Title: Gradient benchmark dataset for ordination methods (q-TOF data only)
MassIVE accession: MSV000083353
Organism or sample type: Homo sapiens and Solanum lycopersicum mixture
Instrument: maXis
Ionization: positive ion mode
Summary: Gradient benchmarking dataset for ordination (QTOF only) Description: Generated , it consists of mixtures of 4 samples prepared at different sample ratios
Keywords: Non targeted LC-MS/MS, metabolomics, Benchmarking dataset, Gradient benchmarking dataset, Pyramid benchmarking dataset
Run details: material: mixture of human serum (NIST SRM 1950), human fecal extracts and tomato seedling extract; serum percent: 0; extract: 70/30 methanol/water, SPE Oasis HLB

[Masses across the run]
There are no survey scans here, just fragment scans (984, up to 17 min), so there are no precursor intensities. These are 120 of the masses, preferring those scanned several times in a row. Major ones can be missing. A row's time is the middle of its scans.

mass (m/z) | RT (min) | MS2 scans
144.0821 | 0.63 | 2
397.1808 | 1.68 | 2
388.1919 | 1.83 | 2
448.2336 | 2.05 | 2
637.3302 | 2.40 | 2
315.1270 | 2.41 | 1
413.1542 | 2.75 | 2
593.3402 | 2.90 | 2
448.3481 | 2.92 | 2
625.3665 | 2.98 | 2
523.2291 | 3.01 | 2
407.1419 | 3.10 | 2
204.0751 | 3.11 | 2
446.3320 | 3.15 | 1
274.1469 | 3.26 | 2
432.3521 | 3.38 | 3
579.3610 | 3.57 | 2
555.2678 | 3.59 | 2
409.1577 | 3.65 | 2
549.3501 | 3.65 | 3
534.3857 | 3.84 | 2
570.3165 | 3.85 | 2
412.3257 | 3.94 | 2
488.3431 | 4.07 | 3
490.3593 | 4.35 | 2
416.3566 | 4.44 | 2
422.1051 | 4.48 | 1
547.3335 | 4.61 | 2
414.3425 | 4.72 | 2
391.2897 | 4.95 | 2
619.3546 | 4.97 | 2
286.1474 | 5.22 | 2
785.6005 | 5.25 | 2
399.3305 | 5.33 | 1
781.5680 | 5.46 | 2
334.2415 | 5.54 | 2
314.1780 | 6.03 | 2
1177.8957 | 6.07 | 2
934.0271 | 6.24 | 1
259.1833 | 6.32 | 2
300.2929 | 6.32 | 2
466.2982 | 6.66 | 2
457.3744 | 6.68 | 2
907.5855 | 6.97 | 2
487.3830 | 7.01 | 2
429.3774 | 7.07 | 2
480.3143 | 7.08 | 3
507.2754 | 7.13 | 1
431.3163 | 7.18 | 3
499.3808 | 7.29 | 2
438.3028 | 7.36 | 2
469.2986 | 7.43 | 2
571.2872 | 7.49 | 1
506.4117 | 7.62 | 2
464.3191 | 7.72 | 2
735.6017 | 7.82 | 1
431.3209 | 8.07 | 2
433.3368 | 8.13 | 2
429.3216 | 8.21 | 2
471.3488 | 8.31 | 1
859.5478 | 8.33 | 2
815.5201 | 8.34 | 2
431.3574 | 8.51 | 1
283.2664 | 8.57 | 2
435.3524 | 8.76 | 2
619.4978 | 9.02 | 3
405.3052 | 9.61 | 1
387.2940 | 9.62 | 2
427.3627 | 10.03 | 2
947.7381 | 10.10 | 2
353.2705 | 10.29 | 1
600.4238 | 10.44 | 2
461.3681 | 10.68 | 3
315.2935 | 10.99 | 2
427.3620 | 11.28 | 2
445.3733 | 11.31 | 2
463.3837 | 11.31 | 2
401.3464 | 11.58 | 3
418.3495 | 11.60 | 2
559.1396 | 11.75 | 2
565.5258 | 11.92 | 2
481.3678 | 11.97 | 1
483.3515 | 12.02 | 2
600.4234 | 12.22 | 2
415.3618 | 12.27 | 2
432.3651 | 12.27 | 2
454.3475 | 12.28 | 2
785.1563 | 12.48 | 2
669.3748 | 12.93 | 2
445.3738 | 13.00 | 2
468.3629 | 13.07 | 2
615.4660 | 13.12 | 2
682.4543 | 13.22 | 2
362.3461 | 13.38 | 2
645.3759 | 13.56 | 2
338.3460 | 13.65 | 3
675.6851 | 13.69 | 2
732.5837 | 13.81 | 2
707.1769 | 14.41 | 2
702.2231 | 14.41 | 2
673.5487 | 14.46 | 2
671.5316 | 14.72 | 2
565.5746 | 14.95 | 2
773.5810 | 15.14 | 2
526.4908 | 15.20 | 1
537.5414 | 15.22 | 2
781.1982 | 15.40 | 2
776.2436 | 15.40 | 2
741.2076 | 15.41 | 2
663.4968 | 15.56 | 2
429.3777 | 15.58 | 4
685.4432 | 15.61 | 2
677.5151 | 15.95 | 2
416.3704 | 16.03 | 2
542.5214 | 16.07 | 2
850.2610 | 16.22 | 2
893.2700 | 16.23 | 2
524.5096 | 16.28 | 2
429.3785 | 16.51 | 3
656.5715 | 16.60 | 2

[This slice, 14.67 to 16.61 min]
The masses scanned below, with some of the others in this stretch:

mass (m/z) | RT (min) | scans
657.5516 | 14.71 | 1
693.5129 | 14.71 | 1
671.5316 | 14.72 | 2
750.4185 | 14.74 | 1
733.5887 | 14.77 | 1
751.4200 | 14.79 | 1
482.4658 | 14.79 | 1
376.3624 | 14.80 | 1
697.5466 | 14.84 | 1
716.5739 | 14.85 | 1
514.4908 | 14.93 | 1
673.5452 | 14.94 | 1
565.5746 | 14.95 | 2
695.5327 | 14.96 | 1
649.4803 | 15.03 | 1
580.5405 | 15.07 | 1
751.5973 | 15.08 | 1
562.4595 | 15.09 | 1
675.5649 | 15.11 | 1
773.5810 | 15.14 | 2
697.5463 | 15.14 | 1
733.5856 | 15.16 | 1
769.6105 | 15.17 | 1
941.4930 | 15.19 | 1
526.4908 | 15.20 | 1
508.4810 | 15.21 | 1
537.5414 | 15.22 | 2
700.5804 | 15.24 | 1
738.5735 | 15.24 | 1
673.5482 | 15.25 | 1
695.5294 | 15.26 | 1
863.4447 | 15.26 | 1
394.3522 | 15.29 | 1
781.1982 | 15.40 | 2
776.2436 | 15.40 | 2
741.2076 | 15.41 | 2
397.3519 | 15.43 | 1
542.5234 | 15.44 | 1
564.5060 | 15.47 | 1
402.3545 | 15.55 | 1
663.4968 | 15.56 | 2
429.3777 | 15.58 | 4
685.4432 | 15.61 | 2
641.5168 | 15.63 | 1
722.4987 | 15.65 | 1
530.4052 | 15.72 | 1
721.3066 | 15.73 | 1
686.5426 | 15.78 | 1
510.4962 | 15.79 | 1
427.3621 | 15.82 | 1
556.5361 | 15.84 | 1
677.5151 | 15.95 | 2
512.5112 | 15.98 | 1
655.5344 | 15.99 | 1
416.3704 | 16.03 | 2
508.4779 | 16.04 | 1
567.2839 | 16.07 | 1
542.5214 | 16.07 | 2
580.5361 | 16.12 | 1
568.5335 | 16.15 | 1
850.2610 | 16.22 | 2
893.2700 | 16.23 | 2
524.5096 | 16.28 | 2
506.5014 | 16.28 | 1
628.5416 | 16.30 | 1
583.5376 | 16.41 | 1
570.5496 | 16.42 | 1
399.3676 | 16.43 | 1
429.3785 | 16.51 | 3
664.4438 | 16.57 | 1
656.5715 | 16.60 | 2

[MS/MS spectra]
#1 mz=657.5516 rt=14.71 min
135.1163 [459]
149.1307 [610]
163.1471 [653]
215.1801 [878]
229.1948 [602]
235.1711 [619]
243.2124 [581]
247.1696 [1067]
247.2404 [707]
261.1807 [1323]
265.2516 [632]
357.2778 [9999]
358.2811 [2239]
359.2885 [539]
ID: Ion formula probably C42H73O5+. A better scan would help confirm this. Estimated probability 0.83.
Assigned peaks: 135.1163: C10H15+; 149.1307: C11H17+; 163.1471: C12H19+; 215.1801: C16H23+; 229.1948: C17H25+; 235.1711: C15H23O2+; 243.2124: C18H27+; 247.1696: C16H23O2+; 247.2404: C18H31+; 265.2516: C18H33O+; 357.2778: C24H37O2+
Structure candidates for C42H72O5 [M+H]+, most likely first: CCCCCCCCC=CCCCCCCCC(=O)OC1CCC2(C)C(CCC3C2CC(O)C2(C)C(C(C)CCC(=O)O)CCC32)C1 0.11; CCCCCCCCC=CCCCCCCCC(=O)OC1CCC2(C)C(C1)CC(O)C1C2CCC2(C)C(C(C)CCC(=O)O)CCC12 (in silico) 0.08; CCCCCCCCC=CCCCCCCCC(=O)OC1CC2CC(O)CCC2(C)C2CCC3(C)C(C(C)CCC(=O)O)CCC3C12 0.03; none of these 0.78

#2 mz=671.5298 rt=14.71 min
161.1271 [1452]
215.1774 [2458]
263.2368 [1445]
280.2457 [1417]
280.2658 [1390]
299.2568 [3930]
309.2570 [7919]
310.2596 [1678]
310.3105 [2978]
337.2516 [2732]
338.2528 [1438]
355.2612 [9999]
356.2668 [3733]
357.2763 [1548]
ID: Ion C42H71O6+, likely [M+H]+ of C42H70O6; structure open. Estimated probability 0.88. Class: Steroids and steroid derivatives.
Assigned peaks: 215.1774: C16H23+; 263.2368: C18H31O+; 299.2568: C18H35O3+; 309.2570: C23H33+; 337.2516: C24H33O+; 355.2612: C24H35O2+; 357.2763: C24H37O2+
Structure candidates for C42H70O6 [M+H]+, most likely first: CCCCCCC(O)CC=CCCCCCCCC(=O)OC1CCC2(C)C(CCC3C2CC(=O)C2(C)C(C(C)CCC(=O)O)CCC32)C1 (in silico) 0.13; none of these 0.87

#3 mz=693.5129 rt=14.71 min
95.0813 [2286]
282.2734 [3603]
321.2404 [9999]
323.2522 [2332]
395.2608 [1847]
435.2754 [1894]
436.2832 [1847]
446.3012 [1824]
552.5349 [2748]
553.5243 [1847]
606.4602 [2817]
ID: Comes out with scan 2, and together they fit one molecule, C42H70O6, as [M+H]+ there and [M+Na]+ here. So this ion is probably C42H70NaO6+.
Assigned peaks: 323.2522: C18H36NaO3+; 395.2608: C26H35O3+

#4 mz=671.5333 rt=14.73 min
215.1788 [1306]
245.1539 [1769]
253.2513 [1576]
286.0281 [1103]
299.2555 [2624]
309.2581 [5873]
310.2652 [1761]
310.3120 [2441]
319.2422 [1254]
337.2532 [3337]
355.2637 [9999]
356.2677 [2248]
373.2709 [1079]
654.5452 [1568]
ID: Ion C42H71O6+, likely [M+H]+ of C42H70O6; structure open. Estimated probability 0.90. Class: Steroids and steroid derivatives.
Assigned peaks: 215.1788: C16H23+; 245.1539: C16H21O2+; 253.2513: C17H33O+; 299.2555: C18H35O3+; 309.2581: C23H33+; 319.2422: C24H31+; 337.2532: C24H33O+; 355.2637: C24H35O2+; 373.2709: C24H37O3+
Structure candidates for C42H70O6 [M+H]+, most likely first: CCCCCCC(O)CC=CCCCCCCCC(=O)OC1CCC2(C)C(CCC3C2CC(=O)C2(C)C(C(C)CCC(=O)O)CCC32)C1 (in silico) 0.13; none of these 0.87

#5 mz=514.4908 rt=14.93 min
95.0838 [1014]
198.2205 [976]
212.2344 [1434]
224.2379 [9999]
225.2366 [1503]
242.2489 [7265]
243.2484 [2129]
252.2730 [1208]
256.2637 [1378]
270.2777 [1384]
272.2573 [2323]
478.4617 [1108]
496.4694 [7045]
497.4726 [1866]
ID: Tentatively the lipid Cer 31:0;O3 (C31H63NO4, [M+H]+). Estimated probability 0.63.
Assigned peaks: 95.0838: C7H11+; 198.2205: C13H28N+; 224.2379: C15H30N+; 242.2489: C15H32NO+; 256.2637: C16H34NO+; 270.2777: C17H36NO+; 272.2573: C16H34NO2+; 478.4617: C31H60NO2+ (loss of 2 H2O); 496.4694: C31H62NO3+ (loss of H2O)

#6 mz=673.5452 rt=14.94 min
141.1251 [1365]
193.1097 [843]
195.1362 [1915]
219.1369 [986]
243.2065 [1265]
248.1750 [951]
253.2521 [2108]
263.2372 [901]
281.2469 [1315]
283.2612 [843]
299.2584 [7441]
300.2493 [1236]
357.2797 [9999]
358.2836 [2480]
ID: Ion formula probably C42H73O6+. A better scan would help confirm this. Estimated probability 0.63.
Assigned peaks: 195.1362: C12H19O2+; 219.1369: C14H19O2+; 253.2521: C17H33O+; 263.2372: C18H31O+; 281.2469: C18H33O2+; 283.2612: C18H35O2+; 299.2584: C18H35O3+; 357.2797: C24H37O2+

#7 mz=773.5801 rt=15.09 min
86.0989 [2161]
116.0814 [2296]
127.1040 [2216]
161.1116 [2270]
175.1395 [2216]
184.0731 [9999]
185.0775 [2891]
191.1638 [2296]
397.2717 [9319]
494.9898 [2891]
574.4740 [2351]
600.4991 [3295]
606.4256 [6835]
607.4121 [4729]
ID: Ion formula probably C42H82N2O8P+. Estimated probability 0.64.
Assigned peaks: 184.0731: C5H15NO4P+; 191.1638: C10H23O3+; 607.4121: C30H60N2O8P+ (loss of C12H22)

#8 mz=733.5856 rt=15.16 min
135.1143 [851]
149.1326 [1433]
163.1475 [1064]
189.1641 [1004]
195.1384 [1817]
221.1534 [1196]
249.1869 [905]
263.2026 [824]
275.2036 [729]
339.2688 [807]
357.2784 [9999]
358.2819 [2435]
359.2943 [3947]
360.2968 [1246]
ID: Ion formula probably C48H77O5+. Estimated probability 0.69.
Assigned peaks: 149.1326: C11H17+; 163.1475: C12H19+; 189.1641: C14H21+; 195.1384: C12H19O2+; 221.1534: C14H21O2+; 249.1869: C16H25O2+; 263.2026: C17H27O2+; 275.2036: C18H27O2+; 339.2688: C24H35O+; 357.2784: C24H37O2+; 359.2943: C24H39O2+
Structure candidates, most likely first: CCC=CCC=CCC=CCC=CCC=CCCCCCCCC(=O)OC1CCC2(C)C(CCC3C2CC(O)C2(C)C(C(C)CCC(=O)O)CCC32)C1 as [M+H]+ 0.09; CC(CCC(=O)O)C1CCC2C3CCC4CC(OC(=O)CCC(C)C5CCC6C7CCC8CC(O)CCC8(C)C7CC(O)C56C)CCC4(C)C3CCC12C as [M+H-H2O]+ 0.08; CC(CCC(=O)OC1CCC2(C)C(C1)CC(O)C1C2CCC2(C)C(C(C)CCC(=O)O)CCC12)C1CCC2C3C(O)CC4CCCCC4(C)C3CCC12C as [M+H-H2O]+ 0.05; CC(CCC(=O)OC1CCC2(C)C(CCC3C2CC(O)C2(C)C(C(C)CCC(=O)O)CCC32)C1)C1CCC2C3CCC4CC(O)CCC4(C)C3CCC12C as [M+H-H2O]+ 0.05; CC(CCC(=O)OC1CCC2(C)C(C1)CC(O)C1C2CCC2(C)C(C(C)CCC(=O)O)CCC12)C1CCC2C3CCC4CC(O)CCC4(C)C3CCC12C as [M+H-H2O]+ (in silico) 0.04; none of these 0.69

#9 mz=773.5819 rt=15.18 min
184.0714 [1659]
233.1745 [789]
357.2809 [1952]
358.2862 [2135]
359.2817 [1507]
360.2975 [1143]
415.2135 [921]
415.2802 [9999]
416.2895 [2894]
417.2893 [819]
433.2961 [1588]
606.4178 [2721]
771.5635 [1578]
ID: Ion formula probably C42H82N2O8P+. A better scan would help confirm this. Estimated probability 0.71.
Assigned peaks: 184.0714: C5H15NO4P+; 233.1745: C12H25O4+; 357.2809: C24H37O2+; 606.4178: C31H61NO8P+ (loss of C11H21N)

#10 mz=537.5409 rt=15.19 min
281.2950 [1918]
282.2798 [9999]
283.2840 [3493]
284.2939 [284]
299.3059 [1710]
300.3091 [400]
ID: Tentatively N-[2-(hexadecanoylamino)ethyl]hexadecanamide, CCCCCCCCCCCCCCCC(=O)NCCNC(=O)CCCCCCCCCCCCCCC or a related isomer (C34H68N2O2, [M+H]+). Estimated probability 0.51. Class: Fatty Acyls.
Assigned peaks: 281.2950: C18H37N2+; 282.2798: C18H36NO+; 299.3059: C18H39N2O+
Structure candidates for C34H68N2O2 [M+H]+, most likely first: N-[2-(hexadecanoylamino)ethyl]hexadecanamide, CCCCCCCCCCCCCCCC(=O)NCCNC(=O)CCCCCCCCCCCCCCC 0.50; none of these 0.50

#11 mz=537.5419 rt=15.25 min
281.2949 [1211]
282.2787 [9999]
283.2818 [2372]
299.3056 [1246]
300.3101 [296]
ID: Tentatively N-[2-(hexadecanoylamino)ethyl]hexadecanamide, CCCCCCCCCCCCCCCC(=O)NCCNC(=O)CCCCCCCCCCCCCCC or a related isomer (C34H68N2O2, [M+H]+). Estimated probability 0.51. Class: Fatty Acyls.
Assigned peaks: 281.2949: C18H37N2+; 282.2787: C18H36NO+; 299.3056: C18H39N2O+
Structure candidates for C34H68N2O2 [M+H]+, most likely first: N-[2-(hexadecanoylamino)ethyl]hexadecanamide, CCCCCCCCCCCCCCCC(=O)NCCNC(=O)CCCCCCCCCCCCCCC 0.50; none of these 0.50

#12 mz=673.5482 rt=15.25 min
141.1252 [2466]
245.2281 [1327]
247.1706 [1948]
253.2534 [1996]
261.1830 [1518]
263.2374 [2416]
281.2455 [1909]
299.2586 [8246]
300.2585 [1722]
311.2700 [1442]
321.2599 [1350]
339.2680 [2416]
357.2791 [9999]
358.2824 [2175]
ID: Tentatively CCCCCCCCC=CCCCCCCCC(=O)OC1CCC2(C)C(C1)CC(O)C1C2CC(O)C2(C)C(C(C)CCC(=O)O)CCC12 or a related isomer (C42H72O6, [M+H]+). Estimated probability 0.59.
Assigned peaks: 245.2281: C18H29+; 247.1706: C16H23O2+; 253.2534: C17H33O+; 261.1830: C17H25O2+; 263.2374: C18H31O+; 281.2455: C18H33O2+; 299.2586: C18H35O3+; 311.2700: C23H35+; 339.2680: C24H35O+; 357.2791: C24H37O2+

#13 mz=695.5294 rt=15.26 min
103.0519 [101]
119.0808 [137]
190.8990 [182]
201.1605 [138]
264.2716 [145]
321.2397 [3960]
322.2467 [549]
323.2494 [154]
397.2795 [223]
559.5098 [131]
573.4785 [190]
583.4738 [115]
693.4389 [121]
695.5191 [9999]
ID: Comes out with scan 12, and the two masses fit one molecule, C42H72O6, as [M+H]+ there and [M+Na]+ here. That would make the ion C42H72NaO6+.
Assigned peaks: 573.4785: C35H66NaO4+ (loss of C7H6O2); 695.5191: precursor

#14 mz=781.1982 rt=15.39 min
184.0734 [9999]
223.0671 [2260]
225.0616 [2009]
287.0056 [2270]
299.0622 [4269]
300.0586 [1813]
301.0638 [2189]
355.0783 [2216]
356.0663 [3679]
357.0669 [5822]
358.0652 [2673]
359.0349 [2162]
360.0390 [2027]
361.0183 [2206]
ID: Reads as siloxane background ion. A better scan would help confirm this. Estimated probability 0.93.

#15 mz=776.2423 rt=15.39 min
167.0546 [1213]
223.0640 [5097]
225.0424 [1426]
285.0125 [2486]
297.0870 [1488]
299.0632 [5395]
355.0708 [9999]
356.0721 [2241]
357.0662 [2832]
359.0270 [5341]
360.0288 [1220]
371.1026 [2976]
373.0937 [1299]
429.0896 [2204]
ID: Reads as siloxane background ion. Estimated probability 0.95.

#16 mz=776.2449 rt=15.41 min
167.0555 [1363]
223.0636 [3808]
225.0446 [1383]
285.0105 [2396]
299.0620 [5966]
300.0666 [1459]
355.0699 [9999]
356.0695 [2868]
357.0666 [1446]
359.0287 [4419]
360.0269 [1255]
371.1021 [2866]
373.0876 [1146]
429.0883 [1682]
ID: Reads as siloxane background ion. Estimated probability 0.95.

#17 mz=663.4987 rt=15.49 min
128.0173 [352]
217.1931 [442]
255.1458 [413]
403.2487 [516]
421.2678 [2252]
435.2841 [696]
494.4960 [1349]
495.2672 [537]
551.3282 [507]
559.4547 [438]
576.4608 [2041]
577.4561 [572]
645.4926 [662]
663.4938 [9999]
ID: Ion formula probably C36H68N2NaO7+. A better scan would help confirm this. Estimated probability 0.67.
Assigned peaks: 128.0173: CH6NO6+; 403.2487: C22H36NaO5+; 421.2678: C21H38N2NaO5+; 435.2841: C22H40N2NaO5+; 494.4960: C32H64NO2+ (loss of C4H4NNaO5); 559.4547: C32H63O7+ (loss of C4H5N2Na); 663.4938: precursor
Structure candidates for C36H68N2O7 [M+Na]+, most likely first: CC(C)CCCCCCCCCCCC(=O)OC(CCCCCCCCCCC(C)C)CC(=O)NCC(=O)NC(CO)C(=O)O 0.19; Topostin D (D640), CCCCCCCCCCCCCC(CC(=O)NCC(=O)NC(CO)C(=O)O)OC(=O)CCCCCCCCCCCC(C)C 0.04; none of these 0.77

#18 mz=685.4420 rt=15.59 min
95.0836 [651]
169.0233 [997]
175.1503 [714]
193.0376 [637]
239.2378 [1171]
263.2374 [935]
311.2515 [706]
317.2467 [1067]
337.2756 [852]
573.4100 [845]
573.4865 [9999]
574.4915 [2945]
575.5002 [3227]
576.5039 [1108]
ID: Ion formula probably C37H66O9P+. A better scan would help confirm this. Some main peaks are unassigned, so the spectrum may be mixed.

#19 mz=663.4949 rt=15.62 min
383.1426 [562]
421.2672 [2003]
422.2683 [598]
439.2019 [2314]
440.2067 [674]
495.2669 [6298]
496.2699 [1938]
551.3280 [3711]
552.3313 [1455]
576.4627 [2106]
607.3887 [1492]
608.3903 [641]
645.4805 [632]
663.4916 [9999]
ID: Ion formula probably C36H68N2NaO7+. A better scan would help confirm this. Some main peaks are unassigned, so the spectrum may be mixed.

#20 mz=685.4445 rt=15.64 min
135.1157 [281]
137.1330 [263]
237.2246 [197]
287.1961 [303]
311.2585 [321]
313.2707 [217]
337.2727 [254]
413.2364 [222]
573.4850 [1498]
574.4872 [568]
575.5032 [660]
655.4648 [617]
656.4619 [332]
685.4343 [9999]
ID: Ion formula probably C37H66O9P+. A better scan would help confirm this.

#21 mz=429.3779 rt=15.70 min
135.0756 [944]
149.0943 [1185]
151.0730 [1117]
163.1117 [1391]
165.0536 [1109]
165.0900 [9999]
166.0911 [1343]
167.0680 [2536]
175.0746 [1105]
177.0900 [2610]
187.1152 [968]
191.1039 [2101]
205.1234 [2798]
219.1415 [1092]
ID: Ion formula probably C29H49O2+. Estimated probability 0.58.
Assigned peaks: 149.0943: C10H13O+; 163.1117: C11H15O+; 165.0900: C10H13O2+; 175.0746: C11H11O2+; 177.0900: C11H13O2+; 205.1234: C13H17O2+

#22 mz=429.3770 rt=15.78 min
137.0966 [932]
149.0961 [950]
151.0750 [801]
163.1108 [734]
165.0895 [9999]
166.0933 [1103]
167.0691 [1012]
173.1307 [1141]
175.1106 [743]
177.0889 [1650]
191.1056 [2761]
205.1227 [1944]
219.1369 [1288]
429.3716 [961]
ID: Ion formula probably C29H49O2+. Estimated probability 0.56.
Assigned peaks: 137.0966: C9H13O+; 149.0961: C10H13O+; 151.0750: C9H11O2+; 163.1108: C11H15O+; 165.0895: C10H13O2+; 173.1307: C13H17+; 175.1106: C12H15O+; 177.0889: C11H13O2+; 191.1056: C12H15O2+; 205.1227: C13H17O2+; 219.1369: C14H19O2+; 429.3716: precursor

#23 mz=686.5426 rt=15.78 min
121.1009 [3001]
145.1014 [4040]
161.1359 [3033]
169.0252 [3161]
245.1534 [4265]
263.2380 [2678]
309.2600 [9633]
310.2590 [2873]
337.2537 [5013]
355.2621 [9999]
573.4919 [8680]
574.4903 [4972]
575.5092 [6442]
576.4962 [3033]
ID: Ion formula probably C42H72NO6+. A better scan would help confirm this. Estimated probability 0.88.
Assigned peaks: 121.1009: C9H13+; 145.1014: C11H13+; 245.1534: C16H21O2+; 263.2380: C18H31O+; 309.2600: C23H33+; 337.2537: C24H33O+; 355.2621: C24H35O2+; 573.4919: C37H65O4+ (loss of C5H7NO2); 576.4962: C36H66NO4+ (loss of C6H6O2)

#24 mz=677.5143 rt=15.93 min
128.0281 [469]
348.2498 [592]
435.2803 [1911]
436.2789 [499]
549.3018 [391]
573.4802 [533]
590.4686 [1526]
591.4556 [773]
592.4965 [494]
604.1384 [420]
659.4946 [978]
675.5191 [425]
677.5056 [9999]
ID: Ion C37H70N2NaO7+, likely [M+Na]+ of C37H70N2O7; structure open. Estimated probability 0.90. Class: Carboxylic acids and derivatives. A better scan would help confirm this.
Assigned peaks: 435.2803: C22H40N2NaO5+; 590.4686: C34H65NNaO5+ (loss of C3H5NO2); 659.4946: C37H68N2NaO6+ (loss of H2O); 677.5056: precursor
Structure candidates for C37H70N2O7 [M+Na]+, most likely first: CC(C)CCCCCCCCCCCC(=O)OC(CCCCCCCCCCCC(C)C)CC(=O)NCC(=O)NC(CO)C(=O)O 0.39; NAGlySer 15:0/17:0, CCCCCCCCCCCCCCC(=O)OC(CCCCCCCC)CCCCCCCC(=O)NCC(=O)NC(CO)C(=O)O 0.06; CCCC(C)CCCCCCCCCC(CC(=O)NCC(=O)NC(CO)C(=O)O)OC(=O)CCCCCCCCCCCC(C)C 0.04; none of these 0.51

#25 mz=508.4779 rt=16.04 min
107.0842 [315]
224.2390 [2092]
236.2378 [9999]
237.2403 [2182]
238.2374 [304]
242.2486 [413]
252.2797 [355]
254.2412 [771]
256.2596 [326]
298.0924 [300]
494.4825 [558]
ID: Likely the lipid Cer 32:2;O2 (C32H61NO3, [M+H]+). Estimated probability 0.86.
Assigned peaks: 224.2390: C15H30N+; 236.2378: C16H30N+; 242.2486: C15H32NO+

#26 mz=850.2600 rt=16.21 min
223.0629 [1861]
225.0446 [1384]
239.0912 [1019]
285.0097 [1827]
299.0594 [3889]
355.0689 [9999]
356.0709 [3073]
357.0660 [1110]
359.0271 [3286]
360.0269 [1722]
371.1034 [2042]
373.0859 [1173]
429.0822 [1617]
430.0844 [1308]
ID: Reads as siloxane background ion. Estimated probability 0.95.

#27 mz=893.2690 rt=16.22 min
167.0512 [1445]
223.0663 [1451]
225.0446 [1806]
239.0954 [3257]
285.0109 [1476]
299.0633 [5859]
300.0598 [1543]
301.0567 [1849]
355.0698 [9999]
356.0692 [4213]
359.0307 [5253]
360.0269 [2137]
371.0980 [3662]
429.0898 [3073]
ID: Reads as siloxane background ion. Estimated probability 0.95.

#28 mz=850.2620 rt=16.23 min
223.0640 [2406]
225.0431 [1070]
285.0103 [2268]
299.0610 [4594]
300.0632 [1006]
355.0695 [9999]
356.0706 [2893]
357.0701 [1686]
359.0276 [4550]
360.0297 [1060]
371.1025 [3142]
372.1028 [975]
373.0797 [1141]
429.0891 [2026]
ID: Reads as siloxane background ion. Estimated probability 0.95.

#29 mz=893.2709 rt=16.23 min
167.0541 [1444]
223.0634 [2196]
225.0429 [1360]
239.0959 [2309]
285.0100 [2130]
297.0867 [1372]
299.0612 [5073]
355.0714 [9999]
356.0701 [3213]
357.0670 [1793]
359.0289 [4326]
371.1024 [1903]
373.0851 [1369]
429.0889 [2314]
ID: Reads as siloxane background ion. Estimated probability 0.95.

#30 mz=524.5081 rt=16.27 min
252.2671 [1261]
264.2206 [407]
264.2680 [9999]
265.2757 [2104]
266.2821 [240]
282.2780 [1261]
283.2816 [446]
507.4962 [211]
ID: Tentatively the lipid Cer 33:1;O2 (C33H65NO3, [M+H]+). A better scan would help confirm this. Estimated probability 0.52.
Assigned peaks: 252.2671: C17H34N+; 264.2680: C18H34N+; 282.2780: C18H36NO+

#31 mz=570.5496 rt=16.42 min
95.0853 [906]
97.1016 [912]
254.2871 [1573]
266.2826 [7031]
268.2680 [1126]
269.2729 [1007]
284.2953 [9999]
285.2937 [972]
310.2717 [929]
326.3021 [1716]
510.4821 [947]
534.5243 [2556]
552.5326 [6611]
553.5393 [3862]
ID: Tentatively the lipid Cer 35:0;O3 (C35H71NO4, [M+H]+). Estimated probability 0.50.
Assigned peaks: 95.0853: C7H11+; 97.1016: C7H13+; 254.2871: C17H36N+; 266.2826: C18H36N+; 284.2953: C18H38NO+; 310.2717: C19H36NO2+; 326.3021: C20H40NO2+; 510.4821: C32H64NO3+ (loss of C3H8O); 534.5243: C35H68NO2+ (loss of 2 H2O); 552.5326: C35H70NO3+ (loss of H2O)

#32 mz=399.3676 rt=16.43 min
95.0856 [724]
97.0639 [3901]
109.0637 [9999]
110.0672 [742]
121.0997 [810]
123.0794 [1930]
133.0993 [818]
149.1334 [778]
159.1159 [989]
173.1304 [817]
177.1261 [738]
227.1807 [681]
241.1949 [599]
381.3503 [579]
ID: [M+H]+ of C28H46O; best candidate, uncertain: campest-4-en-3-one, CC(C)C(C)CCC(C)C1CCC2C3CCC4=CC(=O)CCC4(C)C3CCC12C. Estimated probability 0.66. Class: Steroids and steroid derivatives.
Assigned peaks: 95.0856: C7H11+; 97.0639: C6H9O+; 109.0637: C7H9O+; 121.0997: C9H13+; 123.0794: C8H11O+; 133.0993: C10H13+; 149.1334: C11H17+; 159.1159: C12H15+; 173.1304: C13H17+; 177.1261: C12H17O+; 227.1807: C17H23+ (loss of C11H24O); 241.1949: C18H25+ (loss of C10H22O); 381.3503: C28H45+ (loss of H2O)
Structure candidates for C28H46O [M+H]+, most likely first: campest-4-en-3-one, CC(C)C(C)CCC(C)C1CCC2C3CCC4=CC(=O)CCC4(C)C3CCC12C 0.66; CCC(C)CCCC(C)C1CCC2C3CCC4=CC(=O)CCC4(C)C3CCC12C 0.03; none of these 0.31

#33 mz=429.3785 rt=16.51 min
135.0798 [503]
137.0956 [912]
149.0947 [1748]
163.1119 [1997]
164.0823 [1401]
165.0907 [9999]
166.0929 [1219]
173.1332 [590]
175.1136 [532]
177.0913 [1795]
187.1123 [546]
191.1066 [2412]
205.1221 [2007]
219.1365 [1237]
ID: Ion C29H49O2+, likely [M+H]+ of C29H48O2; structure open. Estimated probability 0.73. Class: Prenol lipids.
Assigned peaks: 135.0798: C9H11O+; 137.0956: C9H13O+; 149.0947: C10H13O+; 163.1119: C11H15O+; 165.0907: C10H13O2+; 173.1332: C13H17+; 175.1136: C12H15O+; 177.0913: C11H13O2+; 187.1123: C13H15O+; 191.1066: C12H15O2+; 205.1221: C13H17O2+; 219.1365: C14H19O2+

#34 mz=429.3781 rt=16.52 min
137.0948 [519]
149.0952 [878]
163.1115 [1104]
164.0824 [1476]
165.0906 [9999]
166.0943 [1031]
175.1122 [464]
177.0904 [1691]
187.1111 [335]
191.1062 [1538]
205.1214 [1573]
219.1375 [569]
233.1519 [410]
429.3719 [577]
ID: Ion C29H49O2+, likely [M+H]+ of C29H48O2; structure open. Estimated probability 0.74. Class: Prenol lipids.
Assigned peaks: 137.0948: C9H13O+; 149.0952: C10H13O+; 163.1115: C11H15O+; 165.0906: C10H13O2+; 175.1122: C12H15O+; 177.0904: C11H13O2+; 191.1062: C12H15O2+; 205.1214: C13H17O2+; 219.1375: C14H19O2+; 233.1519: C15H21O2+ (loss of C14H28); 429.3719: precursor

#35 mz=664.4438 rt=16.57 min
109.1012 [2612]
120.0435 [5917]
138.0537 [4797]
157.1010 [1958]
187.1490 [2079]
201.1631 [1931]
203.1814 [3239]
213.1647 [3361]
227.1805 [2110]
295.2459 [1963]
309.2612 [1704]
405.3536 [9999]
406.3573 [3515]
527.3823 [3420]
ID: Ion C44H58NO4+, likely [M+H]+ of C44H57NO4; structure open. A better scan would help confirm this. Estimated probability 0.73.
Assigned peaks: 109.1012: C8H13+; 120.0435: C7H6NO+; 138.0537: C7H8NO2+; 157.1010: C12H13+; 187.1490: C14H19+; 201.1631: C15H21+; 203.1814: C15H23+; 213.1647: C16H21+; 227.1805: C17H23+; 405.3536: C30H45+; 527.3823: C37H51O2+ (loss of C7H7NO2)
Structure candidates, most likely first: Zucchini factor B, CC1(COC(=O)c2ccccc2)CCC2(C)CCC3(C)C4=CCC5C(C)(CCC(OC(=O)c6ccc(N)cc6)C5(C)C)C4=CCC3(C)C2C1 as [M+H]+ 0.36; 7-Epizucchini factor A, CC1(COC(=O)c2ccccc2)CCC2(C)CCC3(C)C4=C(CCC3(C)C2C1)C1(C)CCC(OC(=O)c2ccc(N)cc2)C(C)(C)C1CC4O as [M+H-H2O]+ 0.04; none of these 0.60

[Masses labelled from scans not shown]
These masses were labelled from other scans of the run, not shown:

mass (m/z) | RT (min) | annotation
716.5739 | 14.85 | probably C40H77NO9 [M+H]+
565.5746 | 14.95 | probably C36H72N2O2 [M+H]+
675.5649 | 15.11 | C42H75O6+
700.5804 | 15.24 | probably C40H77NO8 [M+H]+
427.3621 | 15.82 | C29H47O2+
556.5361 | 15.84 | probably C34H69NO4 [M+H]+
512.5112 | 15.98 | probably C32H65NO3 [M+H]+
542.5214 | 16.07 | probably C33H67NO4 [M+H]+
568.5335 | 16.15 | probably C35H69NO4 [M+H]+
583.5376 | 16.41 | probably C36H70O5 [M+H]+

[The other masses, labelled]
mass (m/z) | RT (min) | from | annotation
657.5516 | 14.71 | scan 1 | tentatively C42H73O5+
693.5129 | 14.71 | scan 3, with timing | probably [M+Na]+ of the molecule that gives 671.5316 (C42H70O6)
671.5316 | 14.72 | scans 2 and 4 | probably C42H70O6 [M+H]+
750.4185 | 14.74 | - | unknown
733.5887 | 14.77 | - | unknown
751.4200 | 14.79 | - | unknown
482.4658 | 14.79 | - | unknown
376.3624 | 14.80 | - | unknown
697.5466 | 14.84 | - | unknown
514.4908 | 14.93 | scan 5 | tentatively Cer 31:0;O3, C31H63NO4 [M+H]+
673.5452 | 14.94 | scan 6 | tentatively C42H73O6+
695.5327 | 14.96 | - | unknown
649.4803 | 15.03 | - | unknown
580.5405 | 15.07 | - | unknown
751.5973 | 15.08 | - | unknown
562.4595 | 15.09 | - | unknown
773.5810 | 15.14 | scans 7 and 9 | tentatively C42H82N2O8P+
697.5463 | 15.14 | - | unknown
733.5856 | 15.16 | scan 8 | tentatively C48H77O5+
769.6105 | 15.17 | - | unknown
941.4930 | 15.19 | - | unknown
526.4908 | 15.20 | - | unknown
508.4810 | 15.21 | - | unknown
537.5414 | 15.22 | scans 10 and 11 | tentatively N-[2-(hexadecanoylamino)ethyl]hexadecanamide or an isomer, C34H68N2O2 [M+H]+, usually a lab contaminant
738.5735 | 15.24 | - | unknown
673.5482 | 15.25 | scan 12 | tentatively CCCCCCCCC=CCCCCCCCC(=O)OC1CCC2(C)C(C1)CC(O)C1C2CC(O)C2(C)C(C(C)CCC(=O)O)CCC12 or an isomer, C42H72O6 [M+H]+
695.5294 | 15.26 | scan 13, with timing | probably [M+Na]+ of the molecule that gives 673.5482 (C42H72O6)
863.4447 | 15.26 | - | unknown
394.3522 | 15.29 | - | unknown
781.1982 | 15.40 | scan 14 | probably a siloxane background ion
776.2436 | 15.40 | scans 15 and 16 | probably a siloxane background ion
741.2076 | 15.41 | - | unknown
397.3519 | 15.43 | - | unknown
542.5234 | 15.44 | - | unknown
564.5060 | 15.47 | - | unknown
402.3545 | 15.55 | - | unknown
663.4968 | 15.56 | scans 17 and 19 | tentatively C36H68N2NaO7+
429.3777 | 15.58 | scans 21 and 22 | tentatively C29H49O2+
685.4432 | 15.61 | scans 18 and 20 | tentatively C37H66O9P+ (the spectrum may be mixed)
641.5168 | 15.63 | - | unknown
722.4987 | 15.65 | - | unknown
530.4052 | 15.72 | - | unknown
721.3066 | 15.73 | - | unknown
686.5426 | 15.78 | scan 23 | tentatively C42H72NO6+
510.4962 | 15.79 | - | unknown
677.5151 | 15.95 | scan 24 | probably C37H70N2O7 [M+Na]+
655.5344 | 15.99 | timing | probably [M+H]+ of the molecule that gives 677.5151 (C37H70N2O7)
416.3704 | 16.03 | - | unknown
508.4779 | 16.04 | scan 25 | likely Cer 32:2;O2, C32H61NO3 [M+H]+
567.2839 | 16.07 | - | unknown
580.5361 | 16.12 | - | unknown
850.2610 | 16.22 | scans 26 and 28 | probably a siloxane background ion
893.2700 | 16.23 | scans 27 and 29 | probably a siloxane background ion
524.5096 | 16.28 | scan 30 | tentatively Cer 33:1;O2, C33H65NO3 [M+H]+
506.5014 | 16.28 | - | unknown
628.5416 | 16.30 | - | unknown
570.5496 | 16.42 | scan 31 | tentatively Cer 35:0;O3, C35H71NO4 [M+H]+
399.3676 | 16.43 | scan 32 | tentatively campest-4-en-3-one, C28H46O [M+H]+
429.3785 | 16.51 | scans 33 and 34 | probably C29H48O2 [M+H]+
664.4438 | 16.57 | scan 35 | probably C44H57NO4 [M+H]+
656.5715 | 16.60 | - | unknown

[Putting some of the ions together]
- At 14.72 min, 2 masses probably come from one molecule, C42H70O6: 671.5316 [M+H]+ and 693.5129 [M+Na]+.
- At 15.25 min, 2 masses probably come from one molecule, tentatively CCCCCCCCC=CCCCCCCCC(=O)OC1CCC2(C)C(C1)CC(O)C1C2CC(O)C2(C)C(C(C)CCC(=O)O)CCC12 or an isomer (C42H72O6): 673.5482 [M+H]+ and 695.5294 [M+Na]+.
- At 15.95 min, 2 masses probably come from one molecule, C37H70N2O7: 677.5151 [M+Na]+ and 655.5344 [M+H]+.